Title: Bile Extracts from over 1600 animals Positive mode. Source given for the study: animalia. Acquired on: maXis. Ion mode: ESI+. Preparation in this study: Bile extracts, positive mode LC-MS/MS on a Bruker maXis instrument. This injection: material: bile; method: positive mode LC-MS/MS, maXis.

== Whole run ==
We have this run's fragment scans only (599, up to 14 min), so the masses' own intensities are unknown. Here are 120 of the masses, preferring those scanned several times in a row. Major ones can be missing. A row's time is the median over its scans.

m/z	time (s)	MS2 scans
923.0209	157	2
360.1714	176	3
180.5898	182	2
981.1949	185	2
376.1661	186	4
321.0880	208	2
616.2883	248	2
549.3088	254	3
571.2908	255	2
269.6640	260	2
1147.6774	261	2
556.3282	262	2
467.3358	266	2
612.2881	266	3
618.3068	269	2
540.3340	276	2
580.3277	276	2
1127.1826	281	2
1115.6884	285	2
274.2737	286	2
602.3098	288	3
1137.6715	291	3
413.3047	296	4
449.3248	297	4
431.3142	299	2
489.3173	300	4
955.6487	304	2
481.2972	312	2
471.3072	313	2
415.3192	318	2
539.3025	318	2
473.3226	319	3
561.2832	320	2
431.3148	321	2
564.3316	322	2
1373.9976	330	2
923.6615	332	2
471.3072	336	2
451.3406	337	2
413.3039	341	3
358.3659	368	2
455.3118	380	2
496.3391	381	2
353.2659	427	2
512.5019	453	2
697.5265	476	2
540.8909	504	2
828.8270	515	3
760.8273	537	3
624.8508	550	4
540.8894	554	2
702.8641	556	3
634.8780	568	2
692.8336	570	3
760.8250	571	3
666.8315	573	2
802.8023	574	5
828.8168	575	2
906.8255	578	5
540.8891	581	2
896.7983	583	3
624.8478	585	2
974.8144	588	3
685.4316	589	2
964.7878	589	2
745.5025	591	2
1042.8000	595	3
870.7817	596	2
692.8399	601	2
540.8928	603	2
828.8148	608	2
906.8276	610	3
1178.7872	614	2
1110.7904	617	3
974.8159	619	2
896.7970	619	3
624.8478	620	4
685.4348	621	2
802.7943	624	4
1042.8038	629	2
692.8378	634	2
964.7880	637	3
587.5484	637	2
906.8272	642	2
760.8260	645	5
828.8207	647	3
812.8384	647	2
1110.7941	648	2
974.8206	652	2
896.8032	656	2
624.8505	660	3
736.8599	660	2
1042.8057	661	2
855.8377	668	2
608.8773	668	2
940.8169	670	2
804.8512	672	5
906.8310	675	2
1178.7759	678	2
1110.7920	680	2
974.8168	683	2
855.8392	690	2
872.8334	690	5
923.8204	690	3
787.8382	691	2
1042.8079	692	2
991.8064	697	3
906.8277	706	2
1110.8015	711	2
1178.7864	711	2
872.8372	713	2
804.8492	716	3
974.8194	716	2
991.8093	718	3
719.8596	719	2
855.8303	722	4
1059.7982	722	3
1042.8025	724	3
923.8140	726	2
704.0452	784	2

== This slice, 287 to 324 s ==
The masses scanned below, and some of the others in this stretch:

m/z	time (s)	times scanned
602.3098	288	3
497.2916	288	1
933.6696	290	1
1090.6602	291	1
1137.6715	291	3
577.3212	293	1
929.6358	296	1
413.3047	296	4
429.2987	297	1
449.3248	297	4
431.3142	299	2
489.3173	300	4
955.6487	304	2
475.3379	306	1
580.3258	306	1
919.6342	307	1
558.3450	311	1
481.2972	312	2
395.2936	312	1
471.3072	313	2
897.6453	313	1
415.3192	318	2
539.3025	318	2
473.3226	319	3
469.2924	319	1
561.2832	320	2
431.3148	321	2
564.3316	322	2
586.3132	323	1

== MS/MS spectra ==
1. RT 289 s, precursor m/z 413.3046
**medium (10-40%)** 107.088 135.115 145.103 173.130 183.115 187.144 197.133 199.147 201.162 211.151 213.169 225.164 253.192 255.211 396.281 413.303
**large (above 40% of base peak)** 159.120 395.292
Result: Ion C27H41O3+, likely [M+H-2H2O]+ of C27H44O5; structure open.

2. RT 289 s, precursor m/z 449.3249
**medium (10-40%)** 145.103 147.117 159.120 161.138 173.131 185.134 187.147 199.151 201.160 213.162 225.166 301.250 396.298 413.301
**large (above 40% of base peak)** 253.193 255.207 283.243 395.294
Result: Comes out with scan 1, and the two masses fit one molecule, C27H44O5, as [M+H-2H2O]+ there and [M+H]+ here. The ion is then C27H45O5+.
Assigned peaks:
147.117: C11H15+
173.131: C13H17+
185.134: C14H17+
187.147: C14H19+
213.162: C16H21+
283.243: C21H31+
301.250: C21H33O+
395.294: C27H39O2+
413.301: C27H41O3+
Ranked candidates for C27H44O5 [M+H]+:
CC(=CCCC(C)C1CCC2C3C(O)CC4CC(O)CCC4(C)C3CC(O)C12C)C(=O)O, p=10%
none of these, p=90%

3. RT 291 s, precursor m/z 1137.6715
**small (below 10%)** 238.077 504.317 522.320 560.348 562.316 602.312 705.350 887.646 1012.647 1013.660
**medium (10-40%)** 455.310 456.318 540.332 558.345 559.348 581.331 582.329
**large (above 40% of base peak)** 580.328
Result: Ion formula probably C58H102N2NaO14S2+. A better scan would help confirm this. Some main peaks are unassigned, so the spectrum may be mixed.

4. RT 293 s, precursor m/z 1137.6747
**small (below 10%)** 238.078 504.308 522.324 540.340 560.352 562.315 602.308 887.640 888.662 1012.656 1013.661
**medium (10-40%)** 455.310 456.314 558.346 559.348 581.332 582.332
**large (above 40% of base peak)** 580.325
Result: Ion formula probably C58H102N2NaO14S2+. A better scan would help confirm this. Some main peaks are unassigned, so the spectrum may be mixed.

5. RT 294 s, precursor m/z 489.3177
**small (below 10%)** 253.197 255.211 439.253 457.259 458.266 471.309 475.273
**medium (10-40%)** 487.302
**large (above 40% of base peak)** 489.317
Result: The ion is C27H46NaO6+. A better scan would help confirm this.

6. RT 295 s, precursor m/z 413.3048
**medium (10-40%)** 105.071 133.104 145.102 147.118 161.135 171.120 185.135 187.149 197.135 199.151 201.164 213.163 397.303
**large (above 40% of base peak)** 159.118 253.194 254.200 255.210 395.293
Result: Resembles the [M+H-2H2O]+ spectrum of Varanic acid (CC(CCC(O)C(C)C(=O)O)C1CCC2C3C(O)CC4CC(O)CCC4(C)C3CC(O)C12C, m/z 431.3156); the precursor differs by -H2O. 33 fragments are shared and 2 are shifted. Ion formula C27H41O3+. The link is tentative.
Assigned peaks:
105.071: C8H9+
145.102: C11H13+
147.118: C11H15+
159.118: C12H15+
187.149: C14H19+
201.164: C15H21+
213.163: C16H21+
253.194: C19H25+
255.210: C19H27+
395.293: C27H39O2+

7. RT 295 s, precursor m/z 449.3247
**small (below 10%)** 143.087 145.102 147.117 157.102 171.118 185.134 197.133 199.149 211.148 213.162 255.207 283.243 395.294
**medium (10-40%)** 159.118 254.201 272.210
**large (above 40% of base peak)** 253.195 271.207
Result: Comes out with scan 1, and the two masses fit one molecule, C27H44O5, as [M+H-2H2O]+ there and [M+H]+ here. The ion is then C27H45O5+.

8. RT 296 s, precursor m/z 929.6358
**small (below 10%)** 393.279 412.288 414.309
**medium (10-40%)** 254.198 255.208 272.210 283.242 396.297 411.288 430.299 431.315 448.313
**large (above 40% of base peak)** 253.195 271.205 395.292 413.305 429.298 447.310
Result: The ion is C54H89O12+. Confidence 0.92. Class: Steroids and steroid derivatives. This ion alone may not settle the call.
Assigned peaks:
253.195: C19H25+
255.208: C19H27+
271.205: C19H27O+
283.242: C21H31+
393.279: C27H37O2+
395.292: C27H39O2+
411.288: C27H39O3+
413.305: C27H41O3+
429.298: C27H41O4+
431.315: C27H43O4+
447.310: C27H43O5+

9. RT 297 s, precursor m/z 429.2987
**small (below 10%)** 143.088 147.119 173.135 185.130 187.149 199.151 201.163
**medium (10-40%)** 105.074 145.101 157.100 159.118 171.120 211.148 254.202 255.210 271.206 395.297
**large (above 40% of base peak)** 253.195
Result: The ion is C27H41O4+. Confidence 1.00.
Assigned peaks:
145.101: C11H13+
157.100: C12H13+
187.149: C14H19+
201.163: C15H21+
211.148: C16H19+
253.195: C19H25+
255.210: C19H27+
271.206: C19H27O+

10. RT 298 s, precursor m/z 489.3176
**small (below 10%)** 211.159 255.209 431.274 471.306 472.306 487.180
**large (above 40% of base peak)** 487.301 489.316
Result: Ion C27H46NaO6+, likely [M+Na]+ of C27H46O6; structure open.

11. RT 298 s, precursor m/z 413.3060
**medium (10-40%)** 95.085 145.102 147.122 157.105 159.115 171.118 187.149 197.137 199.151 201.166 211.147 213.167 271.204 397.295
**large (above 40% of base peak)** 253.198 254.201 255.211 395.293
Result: The ion is C27H41O3+. A better scan would help confirm this. Confidence 0.91.
Assigned peaks:
95.085: C7H11+
145.102: C11H13+
159.115: C12H15+
171.118: C13H15+
187.149: C14H19+
211.147: C16H19+
255.211: C19H27+
271.204: C19H27O+
395.293: C27H39O2+
Ranked candidates for C27H40O3 [M+H]+:
Episceptrumgenin, C=C1CCC2(OC1)OC1CC3C4CC=C5CC(O)CCC5(C)C4CCC3(C)C1C2C, p=6%
Calcipotriol, C=C1C(=CC=C2CCCC3(C)C2CCC3C(C)C=CC(O)C2CC2)CC(O)CC1O, p=6%
C=C1C(=CC=C2CCCC3(C)C2CCC3C(C)CCC(=O)C2CC2)CC(O)CC1O, p=3%
none of these, p=85%

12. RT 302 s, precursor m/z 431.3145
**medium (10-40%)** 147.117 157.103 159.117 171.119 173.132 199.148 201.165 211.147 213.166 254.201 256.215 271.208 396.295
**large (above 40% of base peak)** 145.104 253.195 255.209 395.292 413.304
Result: This mass peaks at the same time as that of scan 1, and together they fit one molecule, C27H44O5, as [M+H-2H2O]+ there and [M+H-H2O]+ here. The ion is then C27H43O4+.
Assigned peaks:
147.117: C11H15+
159.117: C12H15+
173.132: C13H17+
199.148: C15H19+
201.165: C15H21+
211.147: C16H19+
253.195: C19H25+
255.209: C19H27+
395.292: C27H39O2+
413.304: C27H41O3+

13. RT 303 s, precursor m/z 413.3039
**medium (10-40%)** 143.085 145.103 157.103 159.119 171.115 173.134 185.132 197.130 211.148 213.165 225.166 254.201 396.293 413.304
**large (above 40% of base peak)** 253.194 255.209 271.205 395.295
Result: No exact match. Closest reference: trihydroxycholestanoic acid, CC(CCCC(C)C1CCC2C3C(O)CC4CC(O)CCC4(C)C3CC(O)C12C)C(=O)O ([M+H-2H2O]+ 415.3207), shifted by -2.0157 (-H2). 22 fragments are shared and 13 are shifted. That gives C27H41O3+. Treat the relationship as a lead only.
Assigned peaks:
143.085: C11H11+
145.103: C11H13+
171.115: C13H15+
185.132: C14H17+
197.130: C15H17+
211.148: C16H19+
213.165: C16H21+
253.194: C19H25+
255.209: C19H27+
395.295: C27H39O2+
413.304: precursor

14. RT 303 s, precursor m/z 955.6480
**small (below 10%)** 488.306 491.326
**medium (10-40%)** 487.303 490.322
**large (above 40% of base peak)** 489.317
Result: Appears at about the same time as scan 10, and the two masses fit one molecule, C27H46O6, as [M+Na]+ there and [2M+Na]+ here. So this ion is probably C54H92NaO12+.

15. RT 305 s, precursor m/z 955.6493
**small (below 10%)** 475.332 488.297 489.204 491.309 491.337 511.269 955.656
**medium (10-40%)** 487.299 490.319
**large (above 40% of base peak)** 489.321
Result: Appears at about the same time as scan 10, and together they fit one molecule, C27H46O6, as [M+Na]+ there and [2M+Na]+ here. So this ion is probably C54H92NaO12+.

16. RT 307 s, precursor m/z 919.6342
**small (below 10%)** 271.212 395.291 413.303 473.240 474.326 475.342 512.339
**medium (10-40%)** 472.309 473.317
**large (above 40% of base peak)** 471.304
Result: The ion is C54H88NaO10+. Confidence 0.94. Class: Steroids and steroid derivatives.
Ranked candidates for C27H44O5 [2M+Na]+:
CC(=CCCC(C)C1CCC2C3C(O)CC4CC(O)CCC4(C)C3CC(O)C12C)C(=O)O, p=22%
none of these, p=78%

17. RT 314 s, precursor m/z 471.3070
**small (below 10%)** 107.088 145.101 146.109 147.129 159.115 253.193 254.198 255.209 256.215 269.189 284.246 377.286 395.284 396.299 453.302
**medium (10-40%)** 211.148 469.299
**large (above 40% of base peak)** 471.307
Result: The ion is C27H44NaO5+. This ion alone may not settle the call. Confidence 0.97.
Assigned peaks:
145.101: C11H13+
211.148: C16H19+
377.286: C27H37O+
471.307: precursor

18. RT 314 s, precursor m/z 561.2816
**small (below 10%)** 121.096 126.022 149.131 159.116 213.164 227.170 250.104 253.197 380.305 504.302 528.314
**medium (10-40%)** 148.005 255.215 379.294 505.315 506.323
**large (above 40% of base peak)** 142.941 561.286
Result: Small ions: 121.096 C4H13N2O2+.

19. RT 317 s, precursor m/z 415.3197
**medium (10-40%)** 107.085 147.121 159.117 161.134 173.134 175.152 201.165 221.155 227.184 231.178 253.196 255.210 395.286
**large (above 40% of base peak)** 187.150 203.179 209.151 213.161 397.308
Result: The ion is C27H43O3+. Confidence 0.99. Class: Steroids and steroid derivatives.
Assigned peaks:
107.085: C8H11+
159.117: C12H15+
173.134: C13H17+
187.150: C14H19+
201.165: C15H21+
203.179: C15H23+
209.151: C13H21O2+
221.155: C14H21O2+
253.196: C19H25+
255.210: C19H27+
397.308: C27H41O2+

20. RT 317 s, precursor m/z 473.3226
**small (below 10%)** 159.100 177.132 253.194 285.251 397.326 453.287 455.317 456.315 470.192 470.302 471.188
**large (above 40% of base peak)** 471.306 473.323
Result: Ion formula probably C27H46NaO5+.

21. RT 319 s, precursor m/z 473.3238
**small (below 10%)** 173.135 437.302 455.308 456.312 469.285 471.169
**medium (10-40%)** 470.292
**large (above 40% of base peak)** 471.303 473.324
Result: Ion formula probably C27H46NaO5+. A better scan would help confirm this.

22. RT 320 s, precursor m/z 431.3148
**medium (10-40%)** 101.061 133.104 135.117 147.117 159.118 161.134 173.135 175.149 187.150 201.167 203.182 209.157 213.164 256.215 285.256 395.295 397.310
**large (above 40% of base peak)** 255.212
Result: The ion is C27H43O4+. Confidence 1.00. Class: Steroids and steroid derivatives.
Assigned peaks:
101.061: C5H9O2+
135.117: C10H15+
147.117: C11H15+
175.149: C13H19+
213.164: C16H21+
255.212: C19H27+
285.256: C21H33+
395.295: C27H39O2+

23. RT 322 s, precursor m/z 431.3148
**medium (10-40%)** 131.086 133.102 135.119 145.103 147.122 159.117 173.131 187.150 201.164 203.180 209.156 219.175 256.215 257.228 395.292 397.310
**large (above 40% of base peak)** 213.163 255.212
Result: The ion is C27H43O4+. Confidence 0.99.
Assigned peaks:
131.086: C10H11+
133.102: C10H13+
159.117: C12H15+
173.131: C13H17+
201.164: C15H21+
203.180: C15H23+
213.163: C16H21+
219.175: C15H23O+
255.212: C19H27+
257.228: C19H29+
395.292: C27H39O2+

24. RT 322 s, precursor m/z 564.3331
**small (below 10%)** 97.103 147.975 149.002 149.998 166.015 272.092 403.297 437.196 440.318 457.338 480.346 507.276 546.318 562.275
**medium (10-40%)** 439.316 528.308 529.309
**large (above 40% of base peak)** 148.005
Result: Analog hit: Taurodeoxycholic acid | CC(CCC(=O)NCCS(=O)(=O)O)C1CCC2C3CCC4CC(O)CCC4(C)C3CC(O)C12C | [M+Na]+ | delta +42.0470 | +C3H6. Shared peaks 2, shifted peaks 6. That gives C29H51NO6S ([M+Na]+). The formula is firmer than the structure.
Assigned peaks:
148.005: C4H6NO3S+
149.002: C6H6NaOS+
439.316: C27H44NaO3+

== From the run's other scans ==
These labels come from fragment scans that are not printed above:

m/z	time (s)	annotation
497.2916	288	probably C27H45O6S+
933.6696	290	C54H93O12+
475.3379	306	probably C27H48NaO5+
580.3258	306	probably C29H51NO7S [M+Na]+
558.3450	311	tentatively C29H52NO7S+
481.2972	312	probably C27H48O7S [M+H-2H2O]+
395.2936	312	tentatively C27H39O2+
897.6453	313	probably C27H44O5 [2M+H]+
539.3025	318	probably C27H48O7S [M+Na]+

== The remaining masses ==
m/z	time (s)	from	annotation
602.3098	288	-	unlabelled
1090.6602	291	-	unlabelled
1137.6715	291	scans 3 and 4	tentatively C58H102N2NaO14S2+ (the spectrum may be mixed)
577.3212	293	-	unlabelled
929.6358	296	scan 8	probably C54H89O12+
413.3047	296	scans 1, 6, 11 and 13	probably C27H44O5 [M+H-2H2O]+
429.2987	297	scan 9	C27H41O4+
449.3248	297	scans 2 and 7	C27H45O5+
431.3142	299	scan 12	C27H43O4+
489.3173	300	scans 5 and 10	probably C27H46O6 [M+Na]+
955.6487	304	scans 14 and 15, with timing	probably [2M+Na]+ of the molecule that gives 489.3173 (C27H46O6)
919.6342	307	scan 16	C54H88NaO10+
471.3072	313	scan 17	probably C27H44NaO5+
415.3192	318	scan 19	C27H43O3+
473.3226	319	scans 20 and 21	tentatively C27H46NaO5+
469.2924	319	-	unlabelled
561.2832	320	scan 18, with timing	probably [M+2Na-H]+ of the molecule that gives 539.3025 (C27H48O7S)
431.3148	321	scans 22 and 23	C27H43O4+
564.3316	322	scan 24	probably C29H51NO6S [M+Na]+
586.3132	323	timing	probably [M+2Na-H]+ of the molecule that gives 564.3316 (C29H51NO6S)

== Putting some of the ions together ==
- At 300 s, 2 masses probably come from one molecule, C27H46O6: 489.3173 [M+Na]+ and 955.6487 [2M+Na]+.
- At 318 s, 2 masses probably come from one molecule, C27H48O7S: 539.3025 [M+Na]+ and 561.2832 [M+2Na-H]+.
- At 322 s, 2 masses probably come from one molecule, C29H51NO6S: 564.3316 [M+Na]+ and 586.3132 [M+2Na-H]+.